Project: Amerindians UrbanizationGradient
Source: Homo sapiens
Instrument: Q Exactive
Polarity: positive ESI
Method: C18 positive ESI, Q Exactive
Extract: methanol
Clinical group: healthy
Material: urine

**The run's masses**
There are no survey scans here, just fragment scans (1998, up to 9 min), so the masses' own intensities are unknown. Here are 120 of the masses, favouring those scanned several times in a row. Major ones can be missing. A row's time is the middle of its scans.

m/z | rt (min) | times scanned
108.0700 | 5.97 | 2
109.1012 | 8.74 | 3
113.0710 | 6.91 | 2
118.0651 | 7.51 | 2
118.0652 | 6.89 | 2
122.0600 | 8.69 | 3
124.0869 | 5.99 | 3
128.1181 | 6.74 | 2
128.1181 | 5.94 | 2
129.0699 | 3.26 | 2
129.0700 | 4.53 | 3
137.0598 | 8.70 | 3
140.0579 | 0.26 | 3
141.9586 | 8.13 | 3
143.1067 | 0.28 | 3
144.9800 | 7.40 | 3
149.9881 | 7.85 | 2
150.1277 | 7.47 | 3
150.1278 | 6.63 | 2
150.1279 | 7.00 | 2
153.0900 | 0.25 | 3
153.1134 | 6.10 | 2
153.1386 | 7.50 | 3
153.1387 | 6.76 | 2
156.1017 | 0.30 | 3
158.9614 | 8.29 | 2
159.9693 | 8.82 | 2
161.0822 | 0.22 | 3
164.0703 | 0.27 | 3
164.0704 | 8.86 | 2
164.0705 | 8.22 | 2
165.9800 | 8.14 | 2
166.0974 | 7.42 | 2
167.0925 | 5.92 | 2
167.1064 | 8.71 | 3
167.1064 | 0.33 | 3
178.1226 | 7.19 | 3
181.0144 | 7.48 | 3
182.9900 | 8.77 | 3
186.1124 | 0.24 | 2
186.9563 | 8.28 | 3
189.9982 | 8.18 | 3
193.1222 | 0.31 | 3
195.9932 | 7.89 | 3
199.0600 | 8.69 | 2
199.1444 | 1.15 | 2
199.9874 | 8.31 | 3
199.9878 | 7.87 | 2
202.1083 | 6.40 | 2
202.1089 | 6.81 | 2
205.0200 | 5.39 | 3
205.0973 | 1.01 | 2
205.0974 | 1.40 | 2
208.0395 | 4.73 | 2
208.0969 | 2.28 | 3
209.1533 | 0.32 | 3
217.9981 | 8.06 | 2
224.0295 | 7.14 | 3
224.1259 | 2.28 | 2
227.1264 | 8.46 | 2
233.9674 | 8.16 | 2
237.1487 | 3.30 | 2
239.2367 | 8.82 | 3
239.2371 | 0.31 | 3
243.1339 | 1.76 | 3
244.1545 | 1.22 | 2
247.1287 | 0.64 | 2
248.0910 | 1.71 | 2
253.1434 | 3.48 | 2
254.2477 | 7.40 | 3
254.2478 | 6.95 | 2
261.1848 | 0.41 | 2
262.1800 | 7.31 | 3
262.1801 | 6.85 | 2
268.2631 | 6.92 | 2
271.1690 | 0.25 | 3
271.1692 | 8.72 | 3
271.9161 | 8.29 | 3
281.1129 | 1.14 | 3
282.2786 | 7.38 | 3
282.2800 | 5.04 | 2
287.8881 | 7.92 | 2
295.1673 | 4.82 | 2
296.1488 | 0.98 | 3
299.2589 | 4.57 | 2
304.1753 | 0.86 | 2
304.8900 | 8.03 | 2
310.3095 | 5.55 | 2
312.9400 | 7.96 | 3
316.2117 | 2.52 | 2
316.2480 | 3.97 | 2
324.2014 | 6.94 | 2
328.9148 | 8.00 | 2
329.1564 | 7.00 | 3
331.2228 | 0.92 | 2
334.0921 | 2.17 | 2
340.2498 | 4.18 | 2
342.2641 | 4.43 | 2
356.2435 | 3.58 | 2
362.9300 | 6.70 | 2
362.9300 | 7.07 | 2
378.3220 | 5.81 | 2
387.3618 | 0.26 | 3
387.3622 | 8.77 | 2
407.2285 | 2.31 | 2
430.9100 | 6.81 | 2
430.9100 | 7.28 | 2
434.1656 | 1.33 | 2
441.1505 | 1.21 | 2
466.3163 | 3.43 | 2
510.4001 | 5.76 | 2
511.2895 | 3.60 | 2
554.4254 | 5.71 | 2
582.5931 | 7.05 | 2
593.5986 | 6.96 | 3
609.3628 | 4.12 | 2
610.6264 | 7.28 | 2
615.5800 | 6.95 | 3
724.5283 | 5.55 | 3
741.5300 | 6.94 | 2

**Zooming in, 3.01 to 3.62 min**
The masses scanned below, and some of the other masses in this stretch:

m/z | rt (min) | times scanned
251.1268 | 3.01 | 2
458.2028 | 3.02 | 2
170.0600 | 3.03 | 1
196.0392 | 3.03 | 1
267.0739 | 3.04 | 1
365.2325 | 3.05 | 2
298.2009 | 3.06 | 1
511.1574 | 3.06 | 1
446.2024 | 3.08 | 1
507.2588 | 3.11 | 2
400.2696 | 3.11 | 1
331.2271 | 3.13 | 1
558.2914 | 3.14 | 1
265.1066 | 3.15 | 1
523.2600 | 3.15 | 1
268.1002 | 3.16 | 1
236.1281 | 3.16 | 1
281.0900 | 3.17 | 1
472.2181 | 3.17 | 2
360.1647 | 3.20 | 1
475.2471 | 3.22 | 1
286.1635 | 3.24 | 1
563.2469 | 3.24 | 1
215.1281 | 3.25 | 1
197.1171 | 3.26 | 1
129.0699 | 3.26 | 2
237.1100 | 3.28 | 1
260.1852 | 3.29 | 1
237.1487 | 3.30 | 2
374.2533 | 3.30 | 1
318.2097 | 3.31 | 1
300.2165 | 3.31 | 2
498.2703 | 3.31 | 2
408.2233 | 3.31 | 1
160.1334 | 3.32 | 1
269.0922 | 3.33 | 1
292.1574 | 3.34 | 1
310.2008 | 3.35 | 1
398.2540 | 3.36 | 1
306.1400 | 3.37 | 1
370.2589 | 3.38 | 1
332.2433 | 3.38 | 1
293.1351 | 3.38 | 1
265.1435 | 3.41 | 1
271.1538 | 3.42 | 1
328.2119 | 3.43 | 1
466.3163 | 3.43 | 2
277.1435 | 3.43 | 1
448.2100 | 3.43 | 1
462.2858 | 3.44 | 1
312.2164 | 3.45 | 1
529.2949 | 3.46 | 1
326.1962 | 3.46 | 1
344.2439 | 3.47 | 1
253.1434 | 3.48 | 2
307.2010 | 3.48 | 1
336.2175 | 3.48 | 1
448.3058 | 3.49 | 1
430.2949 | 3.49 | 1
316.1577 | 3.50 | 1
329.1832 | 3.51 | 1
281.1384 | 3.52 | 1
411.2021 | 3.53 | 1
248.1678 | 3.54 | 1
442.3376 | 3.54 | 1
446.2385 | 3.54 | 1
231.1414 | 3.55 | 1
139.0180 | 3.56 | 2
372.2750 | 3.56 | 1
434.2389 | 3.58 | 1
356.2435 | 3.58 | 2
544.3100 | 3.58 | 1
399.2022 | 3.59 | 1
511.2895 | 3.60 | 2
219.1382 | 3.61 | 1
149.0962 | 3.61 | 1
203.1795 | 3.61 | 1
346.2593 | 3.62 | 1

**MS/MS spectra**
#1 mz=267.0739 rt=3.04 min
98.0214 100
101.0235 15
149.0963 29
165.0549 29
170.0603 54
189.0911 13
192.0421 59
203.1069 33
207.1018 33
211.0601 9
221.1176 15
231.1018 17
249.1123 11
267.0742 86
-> C13H12N2NaO3+; most likely C13H12N2O3 as [M+Na]+. No structure assigned.
Fragment ions: 267.0742: C13H12N2NaO3+ precursor; 192.0421: C11H7NNaO+; 170.0603: C11H8NO+; 165.0549: C9H9O3+; 101.0235: C4H5O3+; 98.0214: C2H5NNaO2+
Structure candidates for C13H12N2O3 [M+Na]+, most likely first: Indolyl-3-acryloylglycine, O=C(O)CNC(=O)C=Cc1c[nH]c2ccccc12, p=18%; 2-[3-(1H-indol-2-yl)prop-2-enoylamino]acetic acid, O=C(O)CNC(=O)C=Cc1cc2ccccc2[nH]1, p=18%; not listed, p=64%

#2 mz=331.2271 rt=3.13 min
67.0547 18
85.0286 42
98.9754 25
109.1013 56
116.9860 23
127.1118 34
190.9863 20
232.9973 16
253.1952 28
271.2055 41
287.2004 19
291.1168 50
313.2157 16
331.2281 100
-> C21H31O3+; most likely C21H30O3 as [M+H]+. No structure assigned.
Fragment ions: 331.2281: C21H31O3+ precursor; 313.2157: C21H29O2+; 287.2004: C19H27O2+; 271.2055: C19H27O+; 253.1952: C19H25+; 127.1118: C8H15O+; 109.1013: C8H13+; 85.0286: C4H5O2+; 67.0547: C5H7+

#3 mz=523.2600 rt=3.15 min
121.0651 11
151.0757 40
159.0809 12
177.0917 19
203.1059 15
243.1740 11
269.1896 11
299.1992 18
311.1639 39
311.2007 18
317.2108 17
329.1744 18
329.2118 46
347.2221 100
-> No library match. Candidate ion formulas, none certain: C31H40O5P+ 0.15; C33H35N2O4+ 0.11. By mass alone: 121.0651 C8H9O+.

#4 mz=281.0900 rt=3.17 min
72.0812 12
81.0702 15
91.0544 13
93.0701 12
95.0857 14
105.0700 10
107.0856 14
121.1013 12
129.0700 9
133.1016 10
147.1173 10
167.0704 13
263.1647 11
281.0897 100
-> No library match. Candidate ion formulas, none certain: C9H18N2O6P+ 0.12. By mass alone: 133.1016 C10H13+, 129.0700 C10H9+, 107.0856 C8H11+, 105.0700 C8H9+, 95.0857 C7H11+, 93.0701 C7H9+, 91.0544 C7H7+, 81.0702 C6H9+, 72.0812 C4H10N+.

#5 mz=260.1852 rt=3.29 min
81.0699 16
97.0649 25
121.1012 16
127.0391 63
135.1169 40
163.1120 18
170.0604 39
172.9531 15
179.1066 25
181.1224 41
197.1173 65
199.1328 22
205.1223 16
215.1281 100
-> Ion formula probably C13H26NO4+.
Fragment ions: 215.1281: C11H19O4+; 199.1328: C11H19O3+; 197.1173: C11H17O3+; 181.1224: C11H17O2+; 179.1066: C11H15O2+; 163.1120: C11H15O+; 135.1169: C10H15+; 127.0391: C6H7O3+; 121.1012: C9H13+; 97.0649: C6H9O+; 81.0699: C6H9+

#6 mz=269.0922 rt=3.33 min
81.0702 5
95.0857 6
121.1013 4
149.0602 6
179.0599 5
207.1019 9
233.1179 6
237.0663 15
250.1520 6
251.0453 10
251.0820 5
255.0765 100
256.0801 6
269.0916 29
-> C15H13N2O3+; most likely C15H12N2O3 as [M+H]+. No structure assigned.
Fragment ions: 269.0916: C15H13N2O3+ precursor; 255.0765: C14H11N2O3+; 251.0820: C15H11N2O2+; 237.0663: C14H9N2O2+; 179.0599: C12H7N2+; 149.0602: C9H9O2+

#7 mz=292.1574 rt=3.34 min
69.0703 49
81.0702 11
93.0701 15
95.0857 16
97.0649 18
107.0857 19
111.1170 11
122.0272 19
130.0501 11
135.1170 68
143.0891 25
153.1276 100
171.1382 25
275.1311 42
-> C13H26NO4S+; most likely C13H25NO4S as [M+H]+. No structure assigned.
Fragment ions: 275.1311: C13H23O4S+; 171.1382: C10H19O2+; 153.1276: C10H17O+; 143.0891: C8H15S+; 135.1170: C10H15+; 130.0501: C5H8NO3+; 122.0272: C3H8NO2S+; 111.1170: C8H15+; 107.0857: C8H11+; 97.0649: C6H9O+; 95.0857: C7H11+; 93.0701: C7H9+; 81.0702: C6H9+; 69.0703: C5H9+
Structure candidates for C13H25NO4S [M+H]+, most likely first: CCCCCCCC(CC(=O)O)SCC(N)C(=O)O (in silico), p=17%; not listed, p=83%

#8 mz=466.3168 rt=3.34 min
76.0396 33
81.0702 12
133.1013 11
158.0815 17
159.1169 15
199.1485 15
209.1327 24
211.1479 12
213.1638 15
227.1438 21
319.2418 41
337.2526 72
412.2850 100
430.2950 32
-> C26H43NO6, seen as [M+H]+. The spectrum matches glycocholic acid, CC(CCC(=O)NCC(=O)O)C1CCC2C3C(O)CC4CC(O)CCC4(C)C3CC(O)C12C (MSI level 2).
Fragment ions: 430.2950: C26H40NO4+; 412.2850: C26H38NO3+; 337.2526: C24H33O+; 319.2418: C24H31+; 227.1438: C16H19O+; 213.1638: C16H21+; 211.1479: C16H19+; 209.1327: C16H17+; 199.1485: C15H19+; 159.1169: C12H15+; 158.0815: C7H12NO3+ from *C(C)CCC(=O)NCC(=O)O; 133.1013: C10H13+; 81.0702: C6H9+; 76.0396: C2H6NO2+

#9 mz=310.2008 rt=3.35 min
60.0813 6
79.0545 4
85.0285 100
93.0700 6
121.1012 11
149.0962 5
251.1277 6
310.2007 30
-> [M+H]+ of CAR 10:3, C17H27NO4 (rule-based lipid annotation).
Fragment ions: 310.2007: C17H28NO4+ precursor; 251.1277: C14H19O4+; 149.0962: C10H13O+; 121.1012: C9H13+; 93.0700: C7H9+; 85.0285: C4H5O2+; 79.0545: C6H7+; 60.0813: C3H10N+

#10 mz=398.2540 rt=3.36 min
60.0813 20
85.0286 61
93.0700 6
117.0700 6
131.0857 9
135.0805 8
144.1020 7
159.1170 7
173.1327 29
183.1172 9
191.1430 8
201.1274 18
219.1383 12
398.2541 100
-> [M+H]+ of CAR 14:3;O2, C21H35NO6 (rule-based lipid annotation).
Fragment ions: 398.2541: C21H36NO6+ precursor; 219.1383: C14H19O2+; 201.1274: C14H17O+; 191.1430: C13H19O+; 183.1172: C14H15+; 173.1327: C13H17+; 159.1170: C12H15+; 144.1020: C7H14NO2+; 135.0805: C9H11O+; 131.0857: C10H11+; 117.0700: C9H9+; 93.0700: C7H9+; 85.0286: C4H5O2+; 60.0813: C3H10N+

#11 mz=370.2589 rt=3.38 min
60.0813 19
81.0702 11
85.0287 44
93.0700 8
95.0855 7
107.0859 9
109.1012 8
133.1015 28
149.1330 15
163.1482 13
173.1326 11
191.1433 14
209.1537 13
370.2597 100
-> Level 3: CAR 13:2;O | C20H35NO5 | [M+H]+. Only the carbons, unsaturation and extra oxygens of the chain are known.
Fragment ions: 370.2597: C20H36NO5+ precursor; 209.1537: C13H21O2+; 191.1433: C13H19O+; 173.1326: C13H17+; 163.1482: C12H19+; 149.1330: C11H17+; 133.1015: C10H13+; 109.1012: C8H13+; 107.0859: C8H11+; 95.0855: C7H11+; 93.0700: C7H9+; 85.0287: C4H5O2+; 81.0702: C6H9+; 60.0813: C3H10N+

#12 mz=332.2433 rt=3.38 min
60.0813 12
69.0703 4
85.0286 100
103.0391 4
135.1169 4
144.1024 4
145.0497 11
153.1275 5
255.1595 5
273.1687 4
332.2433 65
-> Fragments are those of a acylcarnitine. Mass fits CAR 10:0;O, C17H33NO5, as [M+H]+. Only the carbons, unsaturation and extra oxygens of the chain are known.
Fragment ions: 332.2433: C17H34NO5+ precursor; 255.1595: C14H23O4+; 153.1275: C10H17O+; 145.0497: C6H9O4+; 135.1169: C10H15+; 103.0391: C4H7O3+; 85.0286: C4H5O2+; 60.0813: C3H10N+

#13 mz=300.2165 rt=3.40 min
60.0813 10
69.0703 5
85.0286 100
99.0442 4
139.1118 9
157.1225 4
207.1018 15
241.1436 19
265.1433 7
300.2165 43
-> Fragments are those of a acylcarnitine. Mass fits CAR 9:1, C16H29NO4, as [M+H]+. Double-bond position and branching are not determined.
Fragment ions: 300.2165: C16H30NO4+ precursor; 241.1436: C13H21O4+; 157.1225: C9H17O2+; 139.1118: C9H15O+; 99.0442: C5H7O2+; 85.0286: C4H5O2+; 69.0703: C5H9+; 60.0813: C3H10N+

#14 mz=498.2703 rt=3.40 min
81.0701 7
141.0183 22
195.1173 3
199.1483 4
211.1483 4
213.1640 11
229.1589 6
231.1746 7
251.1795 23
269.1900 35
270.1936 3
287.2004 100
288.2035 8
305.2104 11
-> C25H40NO9+; most likely C25H36O9 as [M+NH4]+. No structure assigned.
Fragment ions: 305.2104: C19H29O3+; 287.2004: C19H27O2+; 269.1900: C19H25O+; 251.1795: C19H23+; 231.1746: C16H23O+; 229.1589: C16H21O+; 213.1640: C16H21+; 199.1483: C15H19+; 141.0183: C6H5O4+; 81.0701: C6H9+
Structure candidates for C25H36O9 [M+NH4]+, most likely first: 11-Oxo-androsterone glucuronide, CC12CC(=O)C3C(CCC4CC(OC5OC(C(=O)O)C(O)C(O)C5O)CCC43C)C1CCC2=O, p=10%; not listed, p=90%

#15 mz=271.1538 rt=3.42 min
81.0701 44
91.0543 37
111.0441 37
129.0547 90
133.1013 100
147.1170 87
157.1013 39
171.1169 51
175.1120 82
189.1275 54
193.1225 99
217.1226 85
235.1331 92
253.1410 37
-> The ion is C14H23O5+.
Fragment ions: 235.1331: C14H19O3+; 217.1226: C14H17O2+; 193.1225: C12H17O2+; 189.1275: C13H17O+; 175.1120: C12H15O+; 171.1169: C13H15+; 157.1013: C12H13+; 147.1170: C11H15+; 133.1013: C10H13+; 129.0547: C6H9O3+; 111.0441: C6H7O2+; 91.0543: C7H7+; 81.0701: C6H9+

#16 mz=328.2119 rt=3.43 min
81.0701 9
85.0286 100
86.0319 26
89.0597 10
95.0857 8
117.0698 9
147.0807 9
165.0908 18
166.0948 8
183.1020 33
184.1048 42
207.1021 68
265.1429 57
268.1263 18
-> acylcarnitine; CAR 10:2;O; C17H29NO5; [M+H]+. The places of the oxygens and of any double bond are not determined.
Fragment ions: 265.1429: C15H21O4+; 183.1020: C10H15O3+; 165.0908: C10H13O2+; 147.0807: C10H11O+; 117.0698: C9H9+; 95.0857: C7H11+; 85.0286: C4H5O2+; 81.0701: C6H9+

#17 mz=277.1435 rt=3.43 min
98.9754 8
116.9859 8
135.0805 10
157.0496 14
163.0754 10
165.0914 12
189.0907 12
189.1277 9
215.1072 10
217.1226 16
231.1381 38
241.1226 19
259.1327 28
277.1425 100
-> The ion is C16H21O4+.
Fragment ions: 277.1425: C16H21O4+ precursor; 259.1327: C16H19O3+; 241.1226: C16H17O2+; 231.1381: C15H19O2+; 217.1226: C14H17O2+; 215.1072: C14H15O2+; 189.1277: C13H17O+; 189.0907: C12H13O2+; 165.0914: C10H13O2+; 163.0754: C10H11O2+; 157.0496: C7H9O4+; 135.0805: C9H11O+
Structure candidates, most likely first: CC(=CCC1=C(C)C(=O)C(C)=C(C)C1=O)CCC(=O)O as [M+H]+, p=19%; CC1=C(C)C(=O)C(CCC2(C)CCC(=O)O2)=C(C)C1=O as [M+H]+, p=13%; Tocopheronic acid, CC1=C(C)C(=O)C(CCC(C)(O)CCC(=O)O)=C(C)C1=O as [M+H-H2O]+, p=10%; not listed, p=58%

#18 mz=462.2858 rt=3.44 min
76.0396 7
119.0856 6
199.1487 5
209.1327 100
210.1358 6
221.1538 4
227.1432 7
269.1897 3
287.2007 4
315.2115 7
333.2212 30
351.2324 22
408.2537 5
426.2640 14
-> C26H40NO6+; most likely C26H39NO6 as [M+H]+. No structure assigned.
Fragment ions: 426.2640: C26H36NO4+; 408.2537: C26H34NO3+; 351.2324: C24H31O2+; 333.2212: C24H29O+; 315.2115: C24H27+; 227.1432: C16H19O+; 221.1538: C14H21O2+; 209.1327: C16H17+; 199.1487: C15H19+; 119.0856: C9H11+; 76.0396: C2H6NO2+
Structure candidates for C26H39NO6 [M+H]+, most likely first: CC(CCC(=O)NCC(=O)O)C1CCC2C3C(O)CC4=CC(=O)CCC4(C)C3CC(O)C12C (in silico), p=10%; not listed, p=90%

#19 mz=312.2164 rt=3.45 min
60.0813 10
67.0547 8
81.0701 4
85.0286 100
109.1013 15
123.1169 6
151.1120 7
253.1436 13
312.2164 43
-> Fragments are those of a acylcarnitine. Mass fits CAR 10:2, C17H29NO4, as [M+H]+.
Fragment ions: 312.2164: C17H30NO4+ precursor; 253.1436: C14H21O4+; 151.1120: C10H15O+; 123.1169: C9H15+; 109.1013: C8H13+; 85.0286: C4H5O2+; 67.0547: C5H7+; 60.0813: C3H10N+

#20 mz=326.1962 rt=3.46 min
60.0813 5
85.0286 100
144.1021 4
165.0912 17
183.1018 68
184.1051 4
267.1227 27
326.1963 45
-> Lipid: CAR 10:3;O (C17H27NO5, [M+H]+).
Fragment ions: 326.1963: C17H28NO5+ precursor; 267.1227: C14H19O5+; 183.1018: C10H15O3+; 165.0912: C10H13O2+; 85.0286: C4H5O2+; 60.0813: C3H10N+

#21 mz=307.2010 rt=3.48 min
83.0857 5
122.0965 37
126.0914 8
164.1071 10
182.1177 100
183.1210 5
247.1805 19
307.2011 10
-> Ion formula probably C17H27N2O3+.
Fragment ions: 307.2011: C17H27N2O3+ precursor; 247.1805: C15H23N2O+; 182.1177: C10H16NO2+; 164.1071: C10H14NO+; 126.0914: C7H12NO+; 122.0965: C8H12N+; 83.0857: C6H11+

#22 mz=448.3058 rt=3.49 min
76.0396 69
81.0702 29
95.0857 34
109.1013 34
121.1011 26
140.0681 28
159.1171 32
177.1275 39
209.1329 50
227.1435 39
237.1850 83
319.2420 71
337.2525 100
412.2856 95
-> Appears at about the same time as scan 8, and the two masses fit one molecule, C26H43NO6, as [M+H]+ there and [M+H-H2O]+ here. So this ion is probably C26H42NO5+.
Fragment ions: 412.2856: C26H38NO3+; 337.2525: C24H33O+; 319.2420: C24H31+; 237.1850: C15H25O2+; 227.1435: C16H19O+; 209.1329: C16H17+; 177.1275: C12H17O+; 159.1171: C12H15+; 121.1011: C9H13+; 109.1013: C8H13+; 95.0857: C7H11+; 81.0702: C6H9+; 76.0396: C2H6NO2+

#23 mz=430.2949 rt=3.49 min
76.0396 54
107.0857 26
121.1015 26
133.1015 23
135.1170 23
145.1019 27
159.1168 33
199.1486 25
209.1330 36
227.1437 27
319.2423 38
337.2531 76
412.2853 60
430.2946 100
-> Appears at about the same time as scan 8, and together they fit one molecule, C26H43NO6, as [M+H]+ there and [M+H-2H2O]+ here. So this ion is probably C26H40NO4+.
Fragment ions: 430.2946: C26H40NO4+ precursor; 412.2853: C26H38NO3+; 337.2531: C24H33O+; 319.2423: C24H31+; 227.1437: C16H19O+; 209.1330: C16H17+; 199.1486: C15H19+; 159.1168: C12H15+; 145.1019: C11H13+; 135.1170: C10H15+; 133.1015: C10H13+; 121.1015: C9H13+; 107.0857: C8H11+; 76.0396: C2H6NO2+

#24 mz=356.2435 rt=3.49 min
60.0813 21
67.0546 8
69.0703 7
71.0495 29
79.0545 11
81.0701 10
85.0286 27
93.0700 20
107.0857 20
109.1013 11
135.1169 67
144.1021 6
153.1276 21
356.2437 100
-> C19H34NO5+; most likely C19H33NO5 as [M+H]+. No structure assigned.
Fragment ions: 356.2437: C19H34NO5+ precursor; 153.1276: C10H17O+; 144.1021: C7H14NO2+; 135.1169: C10H15+; 109.1013: C8H13+; 107.0857: C8H11+; 93.0700: C7H9+; 85.0286: C4H5O2+; 81.0701: C6H9+; 79.0545: C6H7+; 71.0495: C4H7O+; 69.0703: C5H9+; 67.0546: C5H7+; 60.0813: C3H10N+

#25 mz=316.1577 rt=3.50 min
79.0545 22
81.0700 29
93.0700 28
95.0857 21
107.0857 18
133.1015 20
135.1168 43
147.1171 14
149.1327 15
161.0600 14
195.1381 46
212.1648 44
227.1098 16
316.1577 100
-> Ion formula probably C15H26NO4S+.
Fragment ions: 316.1577: C15H26NO4S+ precursor; 227.1098: C12H19O2S+; 212.1648: C12H22NO2+; 195.1381: C12H19O2+; 161.0600: C10H9O2+; 149.1327: C11H17+; 147.1171: C11H15+; 135.1168: C10H15+; 133.1015: C10H13+; 107.0857: C8H11+; 95.0857: C7H11+; 93.0700: C7H9+; 81.0700: C6H9+; 79.0545: C6H7+

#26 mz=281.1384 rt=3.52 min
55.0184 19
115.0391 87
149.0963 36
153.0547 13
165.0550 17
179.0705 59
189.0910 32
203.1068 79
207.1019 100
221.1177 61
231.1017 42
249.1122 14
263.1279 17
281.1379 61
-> The ion is C15H21O5+.
Fragment ions: 281.1379: C15H21O5+ precursor; 263.1279: C15H19O4+; 249.1122: C14H17O4+; 231.1017: C14H15O3+; 221.1177: C13H17O3+; 207.1019: C12H15O3+; 203.1068: C13H15O2+; 189.0910: C12H13O2+; 179.0705: C10H11O3+; 165.0550: C9H9O3+; 153.0547: C8H9O3+; 149.0963: C10H13O+; 115.0391: C5H7O3+; 55.0184: C3H3O+

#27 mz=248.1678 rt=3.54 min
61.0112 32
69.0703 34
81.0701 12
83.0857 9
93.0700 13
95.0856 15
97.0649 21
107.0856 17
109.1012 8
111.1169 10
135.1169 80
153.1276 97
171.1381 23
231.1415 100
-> The ion is C12H26NO2S+.
Fragment ions: 231.1415: C12H23O2S+; 171.1381: C10H19O2+; 153.1276: C10H17O+; 135.1169: C10H15+; 111.1169: C8H15+; 109.1012: C8H13+; 107.0856: C8H11+; 97.0649: C6H9O+; 95.0856: C7H11+; 93.0700: C7H9+; 83.0857: C6H11+; 81.0701: C6H9+; 69.0703: C5H9+; 61.0112: C2H5S+

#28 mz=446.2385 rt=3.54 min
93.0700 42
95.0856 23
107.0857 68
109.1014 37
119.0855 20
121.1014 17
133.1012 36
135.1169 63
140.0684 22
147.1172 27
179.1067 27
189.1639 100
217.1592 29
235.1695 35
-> C21H36NO9+; most likely C21H32O9 as [M+NH4]+. No structure assigned.
Fragment ions: 235.1695: C15H23O2+; 217.1592: C15H21O+; 189.1639: C14H21+; 179.1067: C11H15O2+; 147.1172: C11H15+; 135.1169: C10H15+; 133.1012: C10H13+; 121.1014: C9H13+; 119.0855: C9H11+; 109.1014: C8H13+; 107.0857: C8H11+; 95.0856: C7H11+; 93.0700: C7H9+

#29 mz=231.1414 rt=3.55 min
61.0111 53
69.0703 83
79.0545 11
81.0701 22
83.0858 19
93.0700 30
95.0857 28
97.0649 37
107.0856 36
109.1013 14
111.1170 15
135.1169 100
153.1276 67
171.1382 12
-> The ion is C12H23O2S+.
Fragment ions: 171.1382: C10H19O2+; 153.1276: C10H17O+; 135.1169: C10H15+; 111.1170: C8H15+; 109.1013: C8H13+; 107.0856: C8H11+; 97.0649: C6H9O+; 95.0857: C7H11+; 93.0700: C7H9+; 83.0858: C6H11+; 81.0701: C6H9+; 79.0545: C6H7+; 69.0703: C5H9+; 61.0111: C2H5S+

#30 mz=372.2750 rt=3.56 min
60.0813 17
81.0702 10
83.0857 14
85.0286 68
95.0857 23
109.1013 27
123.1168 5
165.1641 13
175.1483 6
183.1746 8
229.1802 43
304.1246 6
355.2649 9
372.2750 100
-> Fragments are those of a acylcarnitine. Mass fits CAR 13:1;O, C20H37NO5, as [M+H]+. The places of the oxygens and of any double bond are not determined.
Fragment ions: 372.2750: C20H38NO5+ precursor; 229.1802: C13H25O3+; 183.1746: C12H23O+; 175.1483: C13H19+; 165.1641: C12H21+; 123.1168: C9H15+; 109.1013: C8H13+; 95.0857: C7H11+; 85.0286: C4H5O2+; 83.0857: C6H11+; 81.0702: C6H9+; 60.0813: C3H10N+

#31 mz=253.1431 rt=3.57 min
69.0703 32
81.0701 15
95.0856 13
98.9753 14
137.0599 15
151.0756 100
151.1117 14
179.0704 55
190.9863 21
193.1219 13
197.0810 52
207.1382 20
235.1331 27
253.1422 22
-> The ion is C14H21O4+. May be an in-source fragment.
Fragment ions: 253.1422: C14H21O4+ precursor; 235.1331: C14H19O3+; 207.1382: C13H19O2+; 197.0810: C10H13O4+; 193.1219: C12H17O2+; 179.0704: C10H11O3+; 151.1117: C10H15O+; 151.0756: C9H11O2+; 137.0599: C8H9O2+; 95.0856: C7H11+; 81.0701: C6H9+; 69.0703: C5H9+

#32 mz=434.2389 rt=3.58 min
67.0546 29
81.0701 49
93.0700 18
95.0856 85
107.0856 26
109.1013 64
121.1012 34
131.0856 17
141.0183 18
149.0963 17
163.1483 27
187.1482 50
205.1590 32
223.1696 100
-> C20H36NO9+; most likely C20H32O9 as [M+NH4]+. No structure assigned.
Fragment ions: 223.1696: C14H23O2+; 205.1590: C14H21O+; 187.1482: C14H19+; 163.1483: C12H19+; 149.0963: C10H13O+; 141.0183: C6H5O4+; 131.0856: C10H11+; 121.1012: C9H13+; 109.1013: C8H13+; 107.0856: C8H11+; 95.0856: C7H11+; 93.0700: C7H9+; 81.0701: C6H9+; 67.0546: C5H7+

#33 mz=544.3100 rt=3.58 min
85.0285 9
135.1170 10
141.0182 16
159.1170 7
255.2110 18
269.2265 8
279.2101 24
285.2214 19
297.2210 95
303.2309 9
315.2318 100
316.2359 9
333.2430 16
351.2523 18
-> C27H46NO10+; most likely C27H42O10 as [M+NH4]+. No structure assigned. Class: Steroids and steroid derivatives.
Fragment ions: 351.2523: C21H35O4+; 333.2430: C21H33O3+; 315.2318: C21H31O2+; 303.2309: C20H31O2+; 297.2210: C21H29O+; 285.2214: C20H29O+; 279.2101: C21H27+; 269.2265: C20H29+; 255.2110: C19H27+; 159.1170: C12H15+; 141.0182: C6H5O4+; 135.1170: C10H15+; 85.0285: C4H5O2+

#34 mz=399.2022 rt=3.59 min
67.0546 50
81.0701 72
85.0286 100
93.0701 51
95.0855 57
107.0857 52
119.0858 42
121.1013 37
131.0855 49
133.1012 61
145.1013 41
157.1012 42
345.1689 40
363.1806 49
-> C20H31O8+; most likely C20H30O8 as [M+H]+. No structure assigned.
Fragment ions: 363.1806: C20H27O6+; 345.1689: C20H25O5+; 157.1012: C12H13+; 145.1013: C11H13+; 133.1012: C10H13+; 131.0855: C10H11+; 121.1013: C9H13+; 119.0858: C9H11+; 107.0857: C8H11+; 95.0855: C7H11+; 93.0701: C7H9+; 85.0286: C4H5O2+; 81.0701: C6H9+; 67.0546: C5H7+
Structure candidates for C20H30O8 [M+H]+, most likely first: CC1CCC2(O)C3(C)CC(=O)OC2(C1O)C1(O)C2(C)OC2(C(C)C)C(O)C31O, p=8%; Cinncassiol E, CC(C)C12CC3(O)C4(C)C1C1(O)OC(O)(C5(O)C(C)CCC45O)C3(O)C1(C)O2, p=5%; C=C1CCC2(O)C3(C)CC4(O)OC2(C1O)C1(O)C3(O)C(O)C(O)(C(C)C)C41C, p=4%; not listed, p=83%

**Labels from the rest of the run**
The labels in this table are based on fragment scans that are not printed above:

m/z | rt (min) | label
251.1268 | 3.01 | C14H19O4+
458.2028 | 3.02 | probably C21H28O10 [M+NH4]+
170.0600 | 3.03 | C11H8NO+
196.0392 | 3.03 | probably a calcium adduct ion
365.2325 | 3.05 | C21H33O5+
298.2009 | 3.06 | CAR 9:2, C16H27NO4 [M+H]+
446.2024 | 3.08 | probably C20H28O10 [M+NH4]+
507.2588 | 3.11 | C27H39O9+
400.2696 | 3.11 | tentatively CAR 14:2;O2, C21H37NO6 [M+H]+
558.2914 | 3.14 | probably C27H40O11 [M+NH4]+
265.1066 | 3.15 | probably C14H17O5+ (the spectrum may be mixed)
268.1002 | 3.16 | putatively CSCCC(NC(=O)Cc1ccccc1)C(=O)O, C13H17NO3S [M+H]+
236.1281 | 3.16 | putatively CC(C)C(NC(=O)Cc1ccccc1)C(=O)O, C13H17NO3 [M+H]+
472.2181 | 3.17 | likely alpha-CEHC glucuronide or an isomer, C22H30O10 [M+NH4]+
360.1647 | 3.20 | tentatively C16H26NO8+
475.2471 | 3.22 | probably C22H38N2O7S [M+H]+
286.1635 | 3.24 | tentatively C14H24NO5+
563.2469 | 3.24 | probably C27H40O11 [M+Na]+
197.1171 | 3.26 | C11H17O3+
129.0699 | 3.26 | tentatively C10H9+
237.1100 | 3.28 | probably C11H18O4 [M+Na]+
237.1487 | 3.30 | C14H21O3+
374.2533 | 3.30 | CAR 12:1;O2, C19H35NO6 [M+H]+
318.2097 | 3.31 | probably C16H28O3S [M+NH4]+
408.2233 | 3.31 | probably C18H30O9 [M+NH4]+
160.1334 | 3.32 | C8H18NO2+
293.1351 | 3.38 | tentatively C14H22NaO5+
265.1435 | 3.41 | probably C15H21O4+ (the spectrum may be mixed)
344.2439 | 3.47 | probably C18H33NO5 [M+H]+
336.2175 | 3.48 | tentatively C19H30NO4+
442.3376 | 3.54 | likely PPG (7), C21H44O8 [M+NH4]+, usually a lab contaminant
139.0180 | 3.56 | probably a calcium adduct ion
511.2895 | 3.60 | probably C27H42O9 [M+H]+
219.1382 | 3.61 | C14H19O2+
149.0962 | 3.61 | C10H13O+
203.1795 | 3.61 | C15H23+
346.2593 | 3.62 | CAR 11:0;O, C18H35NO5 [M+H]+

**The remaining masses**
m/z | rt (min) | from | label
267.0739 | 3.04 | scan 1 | probably C13H12N2O3 [M+Na]+
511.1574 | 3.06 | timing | probably [2M+Na]+ of the molecule that gives 267.0739 (C13H12N2O3)
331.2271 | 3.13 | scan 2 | probably C21H30O3 [M+H]+
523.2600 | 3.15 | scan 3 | unassigned
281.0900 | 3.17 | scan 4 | unassigned
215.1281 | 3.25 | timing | probably [M+H]+ of the molecule that gives 237.1100 (C11H18O4)
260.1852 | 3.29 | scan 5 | tentatively C13H26NO4+
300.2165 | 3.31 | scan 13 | CAR 9:1, C16H29NO4 [M+H]+
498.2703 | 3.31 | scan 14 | probably C25H36O9 [M+NH4]+
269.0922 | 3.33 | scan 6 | probably C15H12N2O3 [M+H]+
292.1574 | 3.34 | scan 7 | probably C13H25NO4S [M+H]+
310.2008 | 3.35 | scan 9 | CAR 10:3, C17H27NO4 [M+H]+
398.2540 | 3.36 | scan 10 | CAR 14:3;O2, C21H35NO6 [M+H]+
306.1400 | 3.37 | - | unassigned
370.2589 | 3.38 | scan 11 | CAR 13:2;O, C20H35NO5 [M+H]+
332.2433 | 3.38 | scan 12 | CAR 10:0;O, C17H33NO5 [M+H]+
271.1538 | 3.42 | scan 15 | C14H23O5+
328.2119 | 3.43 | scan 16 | CAR 10:2;O, C17H29NO5 [M+H]+
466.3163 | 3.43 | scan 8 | putatively glycocholic acid, C26H43NO6 [M+H]+
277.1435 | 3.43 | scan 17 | C16H21O4+
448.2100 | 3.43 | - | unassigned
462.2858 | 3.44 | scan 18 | probably C26H39NO6 [M+H]+
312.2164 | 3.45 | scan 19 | CAR 10:2, C17H29NO4 [M+H]+
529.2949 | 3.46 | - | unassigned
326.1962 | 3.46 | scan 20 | CAR 10:3;O, C17H27NO5 [M+H]+
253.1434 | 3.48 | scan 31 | C14H21O4+
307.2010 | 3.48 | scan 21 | tentatively C17H27N2O3+
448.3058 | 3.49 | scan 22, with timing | probably [M+H-H2O]+ of the molecule that gives 466.3163 (putatively glycocholic acid)
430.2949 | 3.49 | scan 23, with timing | probably [M+H-2H2O]+ of the molecule that gives 466.3163 (putatively glycocholic acid)
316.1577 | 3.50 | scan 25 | tentatively C15H26NO4S+
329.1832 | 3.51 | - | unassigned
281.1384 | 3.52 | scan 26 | C15H21O5+
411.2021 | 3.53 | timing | probably [M+H-H2O]+ of the molecule that gives 446.2385 (C21H32O9)
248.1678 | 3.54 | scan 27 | C12H26NO2S+
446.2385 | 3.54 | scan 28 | probably C21H32O9 [M+NH4]+
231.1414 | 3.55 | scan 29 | C12H23O2S+
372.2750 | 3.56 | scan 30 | CAR 13:1;O, C20H37NO5 [M+H]+
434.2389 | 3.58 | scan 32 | probably C20H32O9 [M+NH4]+
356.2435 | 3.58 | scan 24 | probably C19H33NO5 [M+H]+
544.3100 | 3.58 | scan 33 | probably C27H42O10 [M+NH4]+
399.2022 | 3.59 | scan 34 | probably C20H30O8 [M+H]+

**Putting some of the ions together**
- At 3.04 min, 2 masses probably come from one molecule, C13H12N2O3: 267.0739 [M+Na]+ and 511.1574 [2M+Na]+.
- At 3.28 min, 2 masses probably come from one molecule, C11H18O4: 237.1100 [M+Na]+ and 215.1281 [M+H]+.
- At 3.43 min, 3 masses probably come from one molecule, putatively glycocholic acid (C26H43NO6): 466.3163 [M+H]+, 448.3058 [M+H-H2O]+ and 430.2949 [M+H-2H2O]+.
- At 3.54 min, 2 masses probably come from one molecule, C21H32O9: 446.2385 [M+NH4]+ and 411.2021 [M+H-H2O]+.